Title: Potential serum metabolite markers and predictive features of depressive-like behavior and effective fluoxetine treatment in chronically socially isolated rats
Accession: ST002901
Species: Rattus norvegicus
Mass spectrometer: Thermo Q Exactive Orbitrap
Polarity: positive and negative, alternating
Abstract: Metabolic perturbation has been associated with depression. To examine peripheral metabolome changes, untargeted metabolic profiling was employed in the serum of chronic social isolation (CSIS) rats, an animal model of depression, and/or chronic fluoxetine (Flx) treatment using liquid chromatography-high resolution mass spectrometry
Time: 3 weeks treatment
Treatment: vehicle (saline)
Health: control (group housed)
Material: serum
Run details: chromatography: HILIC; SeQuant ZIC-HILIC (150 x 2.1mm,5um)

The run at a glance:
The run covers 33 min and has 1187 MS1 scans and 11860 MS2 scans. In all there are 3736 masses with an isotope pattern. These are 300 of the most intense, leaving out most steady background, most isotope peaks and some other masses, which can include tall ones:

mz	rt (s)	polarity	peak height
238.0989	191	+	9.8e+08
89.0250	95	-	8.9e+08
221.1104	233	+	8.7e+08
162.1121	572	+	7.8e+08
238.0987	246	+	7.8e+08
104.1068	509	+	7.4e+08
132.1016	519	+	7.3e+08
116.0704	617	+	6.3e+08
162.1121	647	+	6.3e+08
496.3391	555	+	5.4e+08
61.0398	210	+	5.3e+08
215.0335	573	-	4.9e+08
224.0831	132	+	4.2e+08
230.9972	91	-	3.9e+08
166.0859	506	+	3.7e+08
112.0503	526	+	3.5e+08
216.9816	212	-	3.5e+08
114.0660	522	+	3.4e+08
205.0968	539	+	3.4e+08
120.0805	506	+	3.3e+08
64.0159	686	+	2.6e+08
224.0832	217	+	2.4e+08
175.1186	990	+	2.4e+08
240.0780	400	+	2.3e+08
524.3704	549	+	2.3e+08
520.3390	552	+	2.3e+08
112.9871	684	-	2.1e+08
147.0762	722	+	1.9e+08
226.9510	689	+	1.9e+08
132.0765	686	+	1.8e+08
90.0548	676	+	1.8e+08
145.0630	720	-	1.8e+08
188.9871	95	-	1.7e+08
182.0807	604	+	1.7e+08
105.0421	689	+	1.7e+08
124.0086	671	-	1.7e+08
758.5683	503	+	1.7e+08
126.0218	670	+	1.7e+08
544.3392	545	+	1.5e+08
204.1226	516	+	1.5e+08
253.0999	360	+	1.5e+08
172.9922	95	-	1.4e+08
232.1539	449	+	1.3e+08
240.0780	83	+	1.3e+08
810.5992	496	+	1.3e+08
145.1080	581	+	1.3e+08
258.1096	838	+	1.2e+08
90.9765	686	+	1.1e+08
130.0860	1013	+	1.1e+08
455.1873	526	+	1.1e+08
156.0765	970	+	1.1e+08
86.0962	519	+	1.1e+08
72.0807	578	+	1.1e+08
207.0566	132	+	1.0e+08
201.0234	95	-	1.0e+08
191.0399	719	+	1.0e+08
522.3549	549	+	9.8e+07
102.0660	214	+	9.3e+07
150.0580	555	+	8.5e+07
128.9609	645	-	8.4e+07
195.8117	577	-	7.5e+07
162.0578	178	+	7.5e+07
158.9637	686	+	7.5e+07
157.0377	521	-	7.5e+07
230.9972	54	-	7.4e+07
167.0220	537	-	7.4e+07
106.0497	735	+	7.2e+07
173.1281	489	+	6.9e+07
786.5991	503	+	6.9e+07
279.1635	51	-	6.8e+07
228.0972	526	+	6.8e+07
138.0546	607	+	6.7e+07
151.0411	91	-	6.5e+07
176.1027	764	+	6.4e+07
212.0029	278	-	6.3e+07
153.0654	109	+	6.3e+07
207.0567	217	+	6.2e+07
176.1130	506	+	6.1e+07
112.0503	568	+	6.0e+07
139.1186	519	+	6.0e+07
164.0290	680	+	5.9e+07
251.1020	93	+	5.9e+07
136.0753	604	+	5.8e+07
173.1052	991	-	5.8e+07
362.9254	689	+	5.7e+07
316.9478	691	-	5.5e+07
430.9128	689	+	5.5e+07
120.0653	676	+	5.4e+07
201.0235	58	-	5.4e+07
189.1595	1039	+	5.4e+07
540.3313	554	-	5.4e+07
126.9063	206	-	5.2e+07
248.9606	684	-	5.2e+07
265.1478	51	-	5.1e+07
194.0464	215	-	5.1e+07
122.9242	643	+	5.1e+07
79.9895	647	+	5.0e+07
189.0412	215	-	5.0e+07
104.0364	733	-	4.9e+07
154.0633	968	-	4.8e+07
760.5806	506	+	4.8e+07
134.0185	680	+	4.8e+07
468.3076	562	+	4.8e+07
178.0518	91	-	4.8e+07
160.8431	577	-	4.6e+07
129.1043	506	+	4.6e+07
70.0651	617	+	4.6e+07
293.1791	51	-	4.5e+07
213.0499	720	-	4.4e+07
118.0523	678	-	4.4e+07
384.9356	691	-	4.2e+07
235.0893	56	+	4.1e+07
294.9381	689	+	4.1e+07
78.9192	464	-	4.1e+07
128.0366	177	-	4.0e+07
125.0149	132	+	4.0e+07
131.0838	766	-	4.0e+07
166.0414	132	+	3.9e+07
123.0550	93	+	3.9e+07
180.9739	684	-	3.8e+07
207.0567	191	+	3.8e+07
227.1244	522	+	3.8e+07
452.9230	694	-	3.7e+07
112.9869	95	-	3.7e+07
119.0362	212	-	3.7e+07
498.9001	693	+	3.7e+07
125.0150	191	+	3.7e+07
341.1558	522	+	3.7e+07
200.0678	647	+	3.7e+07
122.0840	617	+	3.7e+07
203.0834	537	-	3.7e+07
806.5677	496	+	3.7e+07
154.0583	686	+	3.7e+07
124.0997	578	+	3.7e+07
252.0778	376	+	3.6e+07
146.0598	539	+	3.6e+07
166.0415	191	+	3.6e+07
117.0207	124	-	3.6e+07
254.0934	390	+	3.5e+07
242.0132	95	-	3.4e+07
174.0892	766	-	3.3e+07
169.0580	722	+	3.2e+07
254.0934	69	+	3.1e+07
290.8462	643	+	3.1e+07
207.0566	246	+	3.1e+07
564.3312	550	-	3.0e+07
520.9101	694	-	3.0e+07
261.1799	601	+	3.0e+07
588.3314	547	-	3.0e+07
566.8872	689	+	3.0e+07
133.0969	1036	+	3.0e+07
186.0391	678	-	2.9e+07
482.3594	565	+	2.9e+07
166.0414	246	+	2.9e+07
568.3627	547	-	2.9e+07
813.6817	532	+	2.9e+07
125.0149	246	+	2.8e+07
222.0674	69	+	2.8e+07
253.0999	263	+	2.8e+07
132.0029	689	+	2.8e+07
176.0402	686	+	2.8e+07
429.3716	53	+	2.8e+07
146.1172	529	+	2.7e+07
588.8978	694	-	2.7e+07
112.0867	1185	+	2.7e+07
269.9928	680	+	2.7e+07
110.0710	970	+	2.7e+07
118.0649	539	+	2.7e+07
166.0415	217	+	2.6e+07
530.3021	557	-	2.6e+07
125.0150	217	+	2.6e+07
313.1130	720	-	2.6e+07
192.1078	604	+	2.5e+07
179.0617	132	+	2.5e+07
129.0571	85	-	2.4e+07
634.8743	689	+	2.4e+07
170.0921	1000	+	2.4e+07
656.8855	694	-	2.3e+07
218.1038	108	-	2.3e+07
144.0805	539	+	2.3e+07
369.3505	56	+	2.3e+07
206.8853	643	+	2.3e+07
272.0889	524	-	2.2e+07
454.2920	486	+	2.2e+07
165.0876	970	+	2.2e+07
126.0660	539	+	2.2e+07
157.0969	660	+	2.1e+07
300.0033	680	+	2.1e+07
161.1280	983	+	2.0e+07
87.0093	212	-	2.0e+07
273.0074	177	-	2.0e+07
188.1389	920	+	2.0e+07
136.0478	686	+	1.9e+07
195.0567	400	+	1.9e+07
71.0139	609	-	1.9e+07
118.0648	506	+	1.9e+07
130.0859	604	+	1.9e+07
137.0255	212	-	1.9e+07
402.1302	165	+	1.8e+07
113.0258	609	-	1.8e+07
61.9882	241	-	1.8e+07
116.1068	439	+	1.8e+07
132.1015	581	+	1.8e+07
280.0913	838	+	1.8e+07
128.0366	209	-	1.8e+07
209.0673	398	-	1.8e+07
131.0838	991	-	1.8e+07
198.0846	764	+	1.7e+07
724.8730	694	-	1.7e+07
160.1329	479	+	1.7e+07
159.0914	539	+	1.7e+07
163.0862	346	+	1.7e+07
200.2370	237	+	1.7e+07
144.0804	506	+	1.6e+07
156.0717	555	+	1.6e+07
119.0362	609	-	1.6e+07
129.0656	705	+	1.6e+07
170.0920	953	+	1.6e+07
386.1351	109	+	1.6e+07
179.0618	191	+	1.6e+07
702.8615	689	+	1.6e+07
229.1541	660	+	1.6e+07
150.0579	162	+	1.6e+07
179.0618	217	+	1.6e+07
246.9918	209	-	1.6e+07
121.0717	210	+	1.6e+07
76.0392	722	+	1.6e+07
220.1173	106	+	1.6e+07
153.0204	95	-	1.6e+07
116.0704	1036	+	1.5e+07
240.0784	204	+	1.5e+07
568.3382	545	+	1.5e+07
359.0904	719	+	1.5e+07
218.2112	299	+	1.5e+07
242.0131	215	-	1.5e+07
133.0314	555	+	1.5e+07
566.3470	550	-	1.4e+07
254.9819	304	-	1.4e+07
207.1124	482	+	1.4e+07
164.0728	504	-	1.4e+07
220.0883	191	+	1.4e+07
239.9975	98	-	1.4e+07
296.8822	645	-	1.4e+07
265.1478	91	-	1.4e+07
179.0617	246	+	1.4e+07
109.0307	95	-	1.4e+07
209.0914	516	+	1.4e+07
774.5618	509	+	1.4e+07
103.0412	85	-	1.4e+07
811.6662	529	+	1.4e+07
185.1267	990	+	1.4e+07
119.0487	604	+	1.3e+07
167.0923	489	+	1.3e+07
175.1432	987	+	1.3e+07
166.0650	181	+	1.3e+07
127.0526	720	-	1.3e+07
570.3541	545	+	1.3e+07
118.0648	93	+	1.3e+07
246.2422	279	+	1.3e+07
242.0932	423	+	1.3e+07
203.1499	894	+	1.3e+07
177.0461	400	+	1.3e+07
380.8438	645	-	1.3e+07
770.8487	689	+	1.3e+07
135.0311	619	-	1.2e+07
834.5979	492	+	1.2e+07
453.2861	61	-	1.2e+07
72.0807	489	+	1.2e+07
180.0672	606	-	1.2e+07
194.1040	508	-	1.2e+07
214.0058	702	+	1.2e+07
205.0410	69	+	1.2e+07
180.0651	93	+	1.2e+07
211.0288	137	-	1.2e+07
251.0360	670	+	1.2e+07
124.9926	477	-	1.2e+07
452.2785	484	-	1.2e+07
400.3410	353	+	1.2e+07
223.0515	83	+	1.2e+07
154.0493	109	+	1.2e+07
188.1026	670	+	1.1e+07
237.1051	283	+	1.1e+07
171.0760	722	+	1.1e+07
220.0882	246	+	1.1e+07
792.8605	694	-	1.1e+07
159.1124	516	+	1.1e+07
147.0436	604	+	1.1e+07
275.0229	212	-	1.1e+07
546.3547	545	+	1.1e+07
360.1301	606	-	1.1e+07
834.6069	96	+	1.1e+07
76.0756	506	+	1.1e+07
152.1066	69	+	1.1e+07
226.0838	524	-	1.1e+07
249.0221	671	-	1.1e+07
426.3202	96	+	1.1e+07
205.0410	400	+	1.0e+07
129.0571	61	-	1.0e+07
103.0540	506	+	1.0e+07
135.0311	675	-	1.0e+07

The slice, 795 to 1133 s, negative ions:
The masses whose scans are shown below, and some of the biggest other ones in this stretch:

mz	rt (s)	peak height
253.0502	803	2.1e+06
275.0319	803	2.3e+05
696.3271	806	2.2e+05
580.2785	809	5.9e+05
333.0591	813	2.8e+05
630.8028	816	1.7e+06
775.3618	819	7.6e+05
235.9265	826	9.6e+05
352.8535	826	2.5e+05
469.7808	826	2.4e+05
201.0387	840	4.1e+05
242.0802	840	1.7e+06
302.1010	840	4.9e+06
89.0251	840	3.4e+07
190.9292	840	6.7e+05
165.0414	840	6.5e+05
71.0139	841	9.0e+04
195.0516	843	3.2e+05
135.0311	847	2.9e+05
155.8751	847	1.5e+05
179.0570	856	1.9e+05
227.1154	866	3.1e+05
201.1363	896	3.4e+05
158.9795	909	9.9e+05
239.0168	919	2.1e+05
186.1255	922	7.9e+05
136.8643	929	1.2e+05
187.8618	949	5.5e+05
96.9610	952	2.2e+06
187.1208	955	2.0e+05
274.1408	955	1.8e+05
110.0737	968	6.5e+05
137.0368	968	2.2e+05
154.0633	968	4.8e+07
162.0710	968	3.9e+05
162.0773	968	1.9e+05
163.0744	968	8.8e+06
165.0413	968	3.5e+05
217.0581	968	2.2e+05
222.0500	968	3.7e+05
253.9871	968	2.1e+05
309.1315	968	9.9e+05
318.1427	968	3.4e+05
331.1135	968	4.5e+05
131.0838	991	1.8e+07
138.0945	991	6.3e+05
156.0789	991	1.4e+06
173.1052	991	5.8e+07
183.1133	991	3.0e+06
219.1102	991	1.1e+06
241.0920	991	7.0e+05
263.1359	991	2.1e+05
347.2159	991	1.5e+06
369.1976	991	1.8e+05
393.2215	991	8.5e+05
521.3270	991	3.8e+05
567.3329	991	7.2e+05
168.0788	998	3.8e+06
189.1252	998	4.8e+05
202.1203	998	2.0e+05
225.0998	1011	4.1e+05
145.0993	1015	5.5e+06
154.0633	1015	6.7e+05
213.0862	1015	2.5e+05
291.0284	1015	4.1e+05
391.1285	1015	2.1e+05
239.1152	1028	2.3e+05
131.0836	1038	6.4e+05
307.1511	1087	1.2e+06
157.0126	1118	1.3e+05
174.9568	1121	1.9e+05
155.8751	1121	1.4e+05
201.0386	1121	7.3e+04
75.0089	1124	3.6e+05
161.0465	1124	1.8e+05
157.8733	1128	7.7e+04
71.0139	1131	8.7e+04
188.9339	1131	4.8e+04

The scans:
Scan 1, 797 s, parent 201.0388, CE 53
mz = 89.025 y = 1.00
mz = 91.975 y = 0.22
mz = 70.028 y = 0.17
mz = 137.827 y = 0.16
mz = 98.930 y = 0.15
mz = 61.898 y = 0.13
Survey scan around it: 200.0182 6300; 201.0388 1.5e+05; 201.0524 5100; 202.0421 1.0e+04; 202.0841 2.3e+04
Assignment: Ion C7H6N4NaO2-, likely [M+Na-2H]- of C7H8N4O2; structure open. Another ion of the same compound would help confirm this.

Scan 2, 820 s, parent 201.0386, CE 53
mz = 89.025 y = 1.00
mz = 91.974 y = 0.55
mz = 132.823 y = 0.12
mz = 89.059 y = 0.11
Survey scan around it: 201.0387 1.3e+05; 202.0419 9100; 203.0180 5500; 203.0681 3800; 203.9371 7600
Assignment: Tentative composition C7H6N4NaO2-. Another ion of the same compound would help confirm this.

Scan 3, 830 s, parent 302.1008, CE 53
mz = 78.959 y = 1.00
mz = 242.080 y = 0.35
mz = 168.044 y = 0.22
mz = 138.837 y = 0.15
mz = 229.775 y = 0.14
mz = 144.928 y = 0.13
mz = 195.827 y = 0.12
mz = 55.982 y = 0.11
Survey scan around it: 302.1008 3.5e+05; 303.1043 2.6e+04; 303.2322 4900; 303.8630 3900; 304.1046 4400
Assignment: Ion formula C9H21NO8P-; adduct and structure open.
Peak formulas, by exact mass: m/z 242.080 C7H17NO6P-; m/z 168.044 C4H11NO4P-; m/z 78.959 O3P-

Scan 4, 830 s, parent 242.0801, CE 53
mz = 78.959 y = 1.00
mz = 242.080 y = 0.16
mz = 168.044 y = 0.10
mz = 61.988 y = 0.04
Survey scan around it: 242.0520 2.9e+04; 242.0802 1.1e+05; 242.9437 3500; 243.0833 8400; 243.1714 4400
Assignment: Elutes with scan 3, whose fragments include this mass, so it may be a piece broken off in the ion source. From this scan alone: Ion C7H17NO6P-, likely [M-H]- of C7H18NO6P; structure open.
Peak formulas, by exact mass: m/z 242.080 C7H17NO6P- precursor; m/z 168.044 C4H11NO4P-; m/z 78.959 O3P-

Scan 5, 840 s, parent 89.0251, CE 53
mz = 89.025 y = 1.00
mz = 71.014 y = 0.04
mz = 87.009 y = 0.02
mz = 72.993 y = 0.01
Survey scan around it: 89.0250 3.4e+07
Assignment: Ion C3H5O3-, likely [M-H]- of C3H6O3; structure open.
Peak formulas, by exact mass: m/z 89.025 C3H5O3- precursor; m/z 72.993 C2HO3-; m/z 71.014 C3H3O2-
Candidates for C3H6O3 [M-H]-, with the chance of each: Lactic acid, CC(O)C(=O)O: 0.17; 1,1-dihydroxypropan-2-one, CC(=O)C(O)O: 0.08; Dihydroxyacetone, O=C(CO)CO: 0.06; prop-2-ene-1,1,2-triol, C=C(O)C(O)O: 0.05; 3,3-dihydroxypropanal, O=CCC(O)O: 0.04; something else: 0.60

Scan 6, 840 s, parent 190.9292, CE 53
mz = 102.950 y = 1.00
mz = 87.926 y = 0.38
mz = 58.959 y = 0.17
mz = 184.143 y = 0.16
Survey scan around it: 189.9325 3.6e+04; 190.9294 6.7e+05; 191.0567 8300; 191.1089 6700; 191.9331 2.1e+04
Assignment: Likely inorganic or metal-containing ion. This scan alone may not settle the call.

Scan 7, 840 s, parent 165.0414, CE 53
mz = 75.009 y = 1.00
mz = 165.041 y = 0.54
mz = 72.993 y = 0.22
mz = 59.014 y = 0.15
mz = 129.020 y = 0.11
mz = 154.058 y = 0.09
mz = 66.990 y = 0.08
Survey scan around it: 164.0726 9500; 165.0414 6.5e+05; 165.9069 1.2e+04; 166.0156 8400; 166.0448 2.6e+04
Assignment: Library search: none. Formula: undetermined. Neutral losses: 2 H2O to 129.020.

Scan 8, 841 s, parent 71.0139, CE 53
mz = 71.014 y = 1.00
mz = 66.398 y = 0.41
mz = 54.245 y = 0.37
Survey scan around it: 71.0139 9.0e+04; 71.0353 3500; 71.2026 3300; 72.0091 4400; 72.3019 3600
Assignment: Tentative composition C3H3O2-. Another ion of the same compound would help confirm this.

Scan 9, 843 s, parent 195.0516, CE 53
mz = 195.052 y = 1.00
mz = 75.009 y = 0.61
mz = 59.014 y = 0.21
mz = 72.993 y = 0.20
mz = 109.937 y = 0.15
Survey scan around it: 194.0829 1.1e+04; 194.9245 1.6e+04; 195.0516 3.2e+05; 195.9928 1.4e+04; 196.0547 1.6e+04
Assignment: Tentative composition C7H7N4O3-. This scan alone may not settle the call.
Peak formulas, by exact mass: m/z 195.052 C7H7N4O3- precursor; m/z 75.009 C2H3O3-; m/z 72.993 C2HO3-; m/z 59.014 C2H3O2-

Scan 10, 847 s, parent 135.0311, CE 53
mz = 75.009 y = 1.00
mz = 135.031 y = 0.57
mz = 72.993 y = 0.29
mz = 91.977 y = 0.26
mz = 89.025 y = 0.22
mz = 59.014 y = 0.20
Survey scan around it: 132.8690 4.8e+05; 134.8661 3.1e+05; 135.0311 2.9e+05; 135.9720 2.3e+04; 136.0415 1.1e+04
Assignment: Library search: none. Formula: undetermined. The spectrum may be mixed.

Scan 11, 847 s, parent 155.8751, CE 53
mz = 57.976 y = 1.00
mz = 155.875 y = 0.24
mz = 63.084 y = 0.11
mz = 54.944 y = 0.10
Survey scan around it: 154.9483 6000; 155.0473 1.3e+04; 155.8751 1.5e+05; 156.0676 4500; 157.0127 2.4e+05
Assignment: Likely inorganic or metal-containing ion. This scan alone may not settle the call.

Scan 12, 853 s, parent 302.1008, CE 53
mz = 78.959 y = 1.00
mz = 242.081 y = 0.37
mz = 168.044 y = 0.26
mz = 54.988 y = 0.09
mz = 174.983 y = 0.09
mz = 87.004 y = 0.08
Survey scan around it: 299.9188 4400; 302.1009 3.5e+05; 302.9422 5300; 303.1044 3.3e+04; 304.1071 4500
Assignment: Ion formula C9H21NO8P-; adduct and structure open.
Peak formulas, by exact mass: m/z 242.081 C7H17NO6P-; m/z 168.044 C4H11NO4P-; m/z 78.959 O3P-

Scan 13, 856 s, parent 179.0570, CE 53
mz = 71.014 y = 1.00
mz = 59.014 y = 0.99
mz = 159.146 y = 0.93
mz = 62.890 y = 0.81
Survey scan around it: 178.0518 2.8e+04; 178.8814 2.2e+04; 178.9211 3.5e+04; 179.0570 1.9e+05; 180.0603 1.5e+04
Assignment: Ion formula C7H7N4O2-; adduct and structure open.
Peak formulas, by exact mass: m/z 71.014 C3H3O2-; m/z 59.014 C2H3O2-

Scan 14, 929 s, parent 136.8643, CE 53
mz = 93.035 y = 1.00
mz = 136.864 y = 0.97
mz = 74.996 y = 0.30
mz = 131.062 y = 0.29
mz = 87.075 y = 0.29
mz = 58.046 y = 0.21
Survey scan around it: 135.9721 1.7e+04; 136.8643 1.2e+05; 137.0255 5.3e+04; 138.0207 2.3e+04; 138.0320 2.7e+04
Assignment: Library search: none. Formula: undetermined.

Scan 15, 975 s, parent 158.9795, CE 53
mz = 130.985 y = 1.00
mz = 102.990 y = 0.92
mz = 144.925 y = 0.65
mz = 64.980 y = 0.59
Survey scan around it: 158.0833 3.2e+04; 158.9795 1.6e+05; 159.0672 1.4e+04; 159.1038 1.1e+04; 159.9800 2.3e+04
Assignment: Likely inorganic or metal-containing ion.

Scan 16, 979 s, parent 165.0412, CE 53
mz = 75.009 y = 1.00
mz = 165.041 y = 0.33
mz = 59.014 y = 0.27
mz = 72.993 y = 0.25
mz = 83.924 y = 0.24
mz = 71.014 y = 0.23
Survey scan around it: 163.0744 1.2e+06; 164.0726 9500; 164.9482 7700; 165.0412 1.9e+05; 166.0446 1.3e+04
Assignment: Ion formula C5H9O6-; adduct and structure open.
Peak formulas, by exact mass: m/z 165.041 C5H9O6- precursor; m/z 75.009 C2H3O3-; m/z 72.993 C2HO3-; m/z 71.014 C3H3O2-; m/z 59.014 C2H3O2-

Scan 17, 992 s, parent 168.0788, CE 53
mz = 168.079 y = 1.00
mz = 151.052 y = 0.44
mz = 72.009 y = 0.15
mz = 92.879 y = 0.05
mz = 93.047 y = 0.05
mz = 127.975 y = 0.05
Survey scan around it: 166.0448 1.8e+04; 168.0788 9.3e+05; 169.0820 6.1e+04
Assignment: Ion C7H10N3O2-, likely [M-H]- of C7H11N3O2; structure open.
Peak formulas, by exact mass: m/z 168.079 C7H10N3O2- precursor; m/z 151.052 C7H7N2O2-; m/z 93.047 C5H5N2-; m/z 72.009 C2H2NO2-
Candidates for C7H11N3O2 [M-H]-, with the chance of each: 3-methylhistidine, Cn1cncc1CC(N)C(=O)O: 0.26; 1-Methyl-L-histidine, Cn1cnc(CC(N)C(=O)O)c1: 0.18; something else: 0.56

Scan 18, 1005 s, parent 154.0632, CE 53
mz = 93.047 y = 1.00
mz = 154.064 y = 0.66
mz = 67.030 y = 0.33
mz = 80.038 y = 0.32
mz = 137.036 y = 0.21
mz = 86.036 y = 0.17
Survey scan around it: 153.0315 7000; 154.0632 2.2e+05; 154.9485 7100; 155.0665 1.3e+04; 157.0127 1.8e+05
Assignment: Ion formula C6H8N3O2-; adduct and structure open. Class: Carboxylic acids and derivatives.
Peak formulas, by exact mass: m/z 154.064 C6H8N3O2- precursor; m/z 137.036 C6H5N2O2-; m/z 93.047 C5H5N2-; m/z 80.038 C4H4N2-•; m/z 67.030 C3H3N2-

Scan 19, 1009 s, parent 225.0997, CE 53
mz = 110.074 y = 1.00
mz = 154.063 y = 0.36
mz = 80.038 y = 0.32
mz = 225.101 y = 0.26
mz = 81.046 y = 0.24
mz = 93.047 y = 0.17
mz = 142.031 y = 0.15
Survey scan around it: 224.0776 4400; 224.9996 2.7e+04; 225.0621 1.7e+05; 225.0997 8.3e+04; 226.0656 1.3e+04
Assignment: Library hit: Carnosine; C9H14N4O3; [M-H]-; NCCC(=O)NC(Cc1cnc[nH]1)C(=O)O.
Peak formulas, by exact mass: m/z 225.101 C9H13N4O3- precursor; m/z 154.063 C6H8N3O2- (*NC(Cc1cnc[nH]1)C(=O)O); m/z 93.047 C5H5N2-; m/z 81.046 C4H5N2- (*Cc1cnc[nH]1); m/z 80.038 C4H4N2-•

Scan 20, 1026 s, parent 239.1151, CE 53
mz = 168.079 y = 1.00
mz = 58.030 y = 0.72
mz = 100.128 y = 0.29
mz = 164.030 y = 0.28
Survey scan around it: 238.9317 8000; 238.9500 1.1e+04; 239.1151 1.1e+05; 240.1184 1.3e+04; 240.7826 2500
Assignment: [M-H]- of C10H16N4O3: Anserine, Cn1cncc1CC(NC(=O)CCN)C(=O)O.
Peak formulas, by exact mass: m/z 168.079 C7H10N3O2- (*NC(Cc1cncn1C)C(=O)O); m/z 58.030 C2H4NO-
Candidates for C10H16N4O3 [M-H]-, with the chance of each: Anserine, Cn1cncc1CC(NC(=O)CCN)C(=O)O: 0.93; something else: 0.07

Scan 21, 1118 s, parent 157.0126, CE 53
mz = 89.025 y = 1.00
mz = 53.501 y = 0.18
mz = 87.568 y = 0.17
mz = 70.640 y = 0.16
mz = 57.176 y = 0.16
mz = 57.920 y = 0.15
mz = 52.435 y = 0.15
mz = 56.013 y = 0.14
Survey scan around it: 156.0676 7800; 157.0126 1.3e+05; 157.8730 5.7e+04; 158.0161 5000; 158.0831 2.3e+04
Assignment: Tentative composition C5H2N4NaO-. Another ion of the same compound would help confirm this. Some main peaks are unassigned, so the spectrum may be mixed.

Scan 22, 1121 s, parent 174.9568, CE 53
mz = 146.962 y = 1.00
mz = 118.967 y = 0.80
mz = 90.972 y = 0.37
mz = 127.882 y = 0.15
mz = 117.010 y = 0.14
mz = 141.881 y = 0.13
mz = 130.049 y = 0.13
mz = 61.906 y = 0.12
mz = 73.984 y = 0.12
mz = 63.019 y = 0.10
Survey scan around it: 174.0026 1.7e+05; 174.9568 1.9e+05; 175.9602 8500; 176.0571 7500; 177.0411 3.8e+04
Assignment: Likely calcium adduct ion: CaC3H3O6-.

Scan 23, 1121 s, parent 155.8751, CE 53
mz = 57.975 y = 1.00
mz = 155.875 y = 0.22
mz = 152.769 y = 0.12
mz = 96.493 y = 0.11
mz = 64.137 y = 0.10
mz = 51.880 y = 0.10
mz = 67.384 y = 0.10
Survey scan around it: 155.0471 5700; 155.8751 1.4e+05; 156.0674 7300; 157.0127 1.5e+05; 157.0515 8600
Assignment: Likely inorganic or metal-containing ion. This scan alone may not settle the call.

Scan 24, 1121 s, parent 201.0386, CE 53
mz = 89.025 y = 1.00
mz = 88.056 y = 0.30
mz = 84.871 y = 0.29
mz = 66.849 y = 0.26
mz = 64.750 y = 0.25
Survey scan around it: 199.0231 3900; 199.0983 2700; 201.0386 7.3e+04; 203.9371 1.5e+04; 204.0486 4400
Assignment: Tentative composition C7H6N4NaO2-. Another ion of the same compound would help confirm this. Some main peaks are unassigned, so the spectrum may be mixed.

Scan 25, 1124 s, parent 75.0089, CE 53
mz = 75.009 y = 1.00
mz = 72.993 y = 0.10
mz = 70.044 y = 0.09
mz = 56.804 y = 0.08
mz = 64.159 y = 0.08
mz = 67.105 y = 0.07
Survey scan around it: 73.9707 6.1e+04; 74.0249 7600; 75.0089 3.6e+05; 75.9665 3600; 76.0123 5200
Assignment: Ion formula C2H3O3-; adduct and structure open. This scan alone may not settle the call.

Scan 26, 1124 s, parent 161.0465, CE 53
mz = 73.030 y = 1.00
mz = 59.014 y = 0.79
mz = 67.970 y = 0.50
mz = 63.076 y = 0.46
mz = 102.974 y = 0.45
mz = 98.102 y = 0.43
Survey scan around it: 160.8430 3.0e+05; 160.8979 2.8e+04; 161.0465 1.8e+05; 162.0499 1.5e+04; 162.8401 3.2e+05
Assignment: Tentative composition C7H5N4O-. Another ion of the same compound would help confirm this. The spectrum may be mixed.

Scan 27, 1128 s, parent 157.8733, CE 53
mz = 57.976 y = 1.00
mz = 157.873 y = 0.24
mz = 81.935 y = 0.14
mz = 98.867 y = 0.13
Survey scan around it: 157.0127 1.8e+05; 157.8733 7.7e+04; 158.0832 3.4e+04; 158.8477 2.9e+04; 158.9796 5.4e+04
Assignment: Likely inorganic or metal-containing ion. This scan alone may not settle the call.

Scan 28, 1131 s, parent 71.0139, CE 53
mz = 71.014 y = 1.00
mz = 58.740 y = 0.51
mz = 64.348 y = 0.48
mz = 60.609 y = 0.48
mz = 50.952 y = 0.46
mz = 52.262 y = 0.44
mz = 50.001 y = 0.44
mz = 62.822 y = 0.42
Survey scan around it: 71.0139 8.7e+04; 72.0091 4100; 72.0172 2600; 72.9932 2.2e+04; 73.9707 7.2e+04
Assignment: Tentative composition C3H3O2-. Another ion of the same compound would help confirm this. Some main peaks are unassigned, so the spectrum may be mixed.

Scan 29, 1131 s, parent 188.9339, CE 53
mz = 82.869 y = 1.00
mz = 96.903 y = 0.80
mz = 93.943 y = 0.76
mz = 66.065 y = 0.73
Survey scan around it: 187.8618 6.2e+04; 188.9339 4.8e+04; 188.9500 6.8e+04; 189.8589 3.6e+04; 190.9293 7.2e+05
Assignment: Likely inorganic or metal-containing ion. The spectrum may be mixed.

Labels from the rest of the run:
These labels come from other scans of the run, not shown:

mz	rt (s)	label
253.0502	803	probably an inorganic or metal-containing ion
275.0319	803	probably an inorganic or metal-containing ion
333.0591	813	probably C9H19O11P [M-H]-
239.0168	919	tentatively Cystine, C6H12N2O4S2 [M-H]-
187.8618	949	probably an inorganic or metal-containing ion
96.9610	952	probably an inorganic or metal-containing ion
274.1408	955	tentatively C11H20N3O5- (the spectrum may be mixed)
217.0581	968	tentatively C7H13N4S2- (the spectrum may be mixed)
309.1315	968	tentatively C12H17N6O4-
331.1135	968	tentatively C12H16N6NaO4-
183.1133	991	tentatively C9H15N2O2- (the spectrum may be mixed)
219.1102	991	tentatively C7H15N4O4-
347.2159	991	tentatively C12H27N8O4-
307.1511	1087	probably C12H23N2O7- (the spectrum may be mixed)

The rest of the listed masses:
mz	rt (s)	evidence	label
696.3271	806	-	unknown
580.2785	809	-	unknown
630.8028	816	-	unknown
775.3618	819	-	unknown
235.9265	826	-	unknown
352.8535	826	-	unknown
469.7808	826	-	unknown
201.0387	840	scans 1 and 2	probably C7H8N4O2 [M+Na-2H]-
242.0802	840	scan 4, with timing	C7H17NO6P-, probably an in-source fragment of the molecule that gives 302.1010 (C9H21NO8P-)
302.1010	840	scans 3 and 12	C9H21NO8P-
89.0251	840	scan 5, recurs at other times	probably C3H6O3 [M-H]- (perhaps background, or a peak's tail)
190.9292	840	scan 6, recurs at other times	probably an inorganic or metal-containing ion (perhaps background, or a peak's tail)
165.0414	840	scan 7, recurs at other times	unknown (perhaps background, or a peak's tail)
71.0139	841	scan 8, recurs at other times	tentatively C3H3O2- (perhaps background, or a peak's tail)
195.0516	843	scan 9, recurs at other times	tentatively C7H7N4O3- (perhaps background, or a peak's tail)
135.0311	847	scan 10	unknown
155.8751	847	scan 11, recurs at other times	probably an inorganic or metal-containing ion (perhaps background, or a peak's tail)
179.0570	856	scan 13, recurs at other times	C7H7N4O2- (perhaps background, or a peak's tail)
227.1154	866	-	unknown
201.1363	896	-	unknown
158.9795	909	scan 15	probably an inorganic or metal-containing ion
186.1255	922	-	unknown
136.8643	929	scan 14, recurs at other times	unknown (perhaps background, or a peak's tail)
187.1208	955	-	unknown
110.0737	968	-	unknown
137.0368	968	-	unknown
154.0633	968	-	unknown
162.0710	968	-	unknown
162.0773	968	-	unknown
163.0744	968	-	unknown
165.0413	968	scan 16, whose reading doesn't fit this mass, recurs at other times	unknown (perhaps background, or a peak's tail)
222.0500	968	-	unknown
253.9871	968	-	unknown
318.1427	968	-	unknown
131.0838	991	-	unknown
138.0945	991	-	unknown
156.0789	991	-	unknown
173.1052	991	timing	probably [M-H]- of the molecule that gives 219.1102 (tentatively C6H14N4O2)
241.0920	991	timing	probably [M-H+HCOONa]- of the molecule that gives 219.1102 (tentatively C6H14N4O2)
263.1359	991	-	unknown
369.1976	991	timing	probably [M+Na-2H]- of the molecule that gives 347.2159 (tentatively C12H28N8O4)
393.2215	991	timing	probably [M+HCOO]- of the molecule that gives 347.2159 (tentatively C12H28N8O4)
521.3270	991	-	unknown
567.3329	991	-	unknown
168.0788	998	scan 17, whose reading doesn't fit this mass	unknown
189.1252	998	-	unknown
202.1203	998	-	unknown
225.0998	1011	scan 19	putatively Carnosine, C9H14N4O3 [M-H]-
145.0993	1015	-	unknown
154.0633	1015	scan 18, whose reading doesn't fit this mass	unknown
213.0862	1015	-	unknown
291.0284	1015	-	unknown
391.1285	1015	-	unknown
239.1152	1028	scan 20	Anserine, C10H16N4O3 [M-H]-
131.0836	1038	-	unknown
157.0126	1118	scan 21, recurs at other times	tentatively C5H2N4NaO- (the spectrum may be mixed) (perhaps background, or a peak's tail)
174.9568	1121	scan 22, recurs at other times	probably a calcium adduct ion (perhaps background, or a peak's tail)
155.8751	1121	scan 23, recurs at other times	probably an inorganic or metal-containing ion (perhaps background, or a peak's tail)
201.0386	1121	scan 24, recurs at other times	tentatively C7H6N4NaO2- (the spectrum may be mixed) (perhaps background, or a peak's tail)
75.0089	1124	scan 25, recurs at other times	probably C2H3O3- (perhaps background, or a peak's tail)
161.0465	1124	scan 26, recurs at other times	tentatively C7H5N4O- (the spectrum may be mixed) (perhaps background, or a peak's tail)
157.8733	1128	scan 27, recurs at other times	probably an inorganic or metal-containing ion (perhaps background, or a peak's tail)
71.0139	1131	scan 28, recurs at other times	tentatively C3H3O2- (the spectrum may be mixed) (perhaps background, or a peak's tail)
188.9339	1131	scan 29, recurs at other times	probably an inorganic or metal-containing ion (perhaps background, or a peak's tail)

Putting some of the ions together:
- At 991 s, 3 masses probably come from one molecule, C12H28N8O4: 347.2159 [M-H]-, 393.2215 [M+HCOO]- and 369.1976 [M+Na-2H]-.
- At 991 s, 3 masses probably come from one molecule, C6H14N4O2: 219.1102 [M+HCOO]-, 173.1052 [M-H]- and 241.0920 [M-H+HCOONa]-.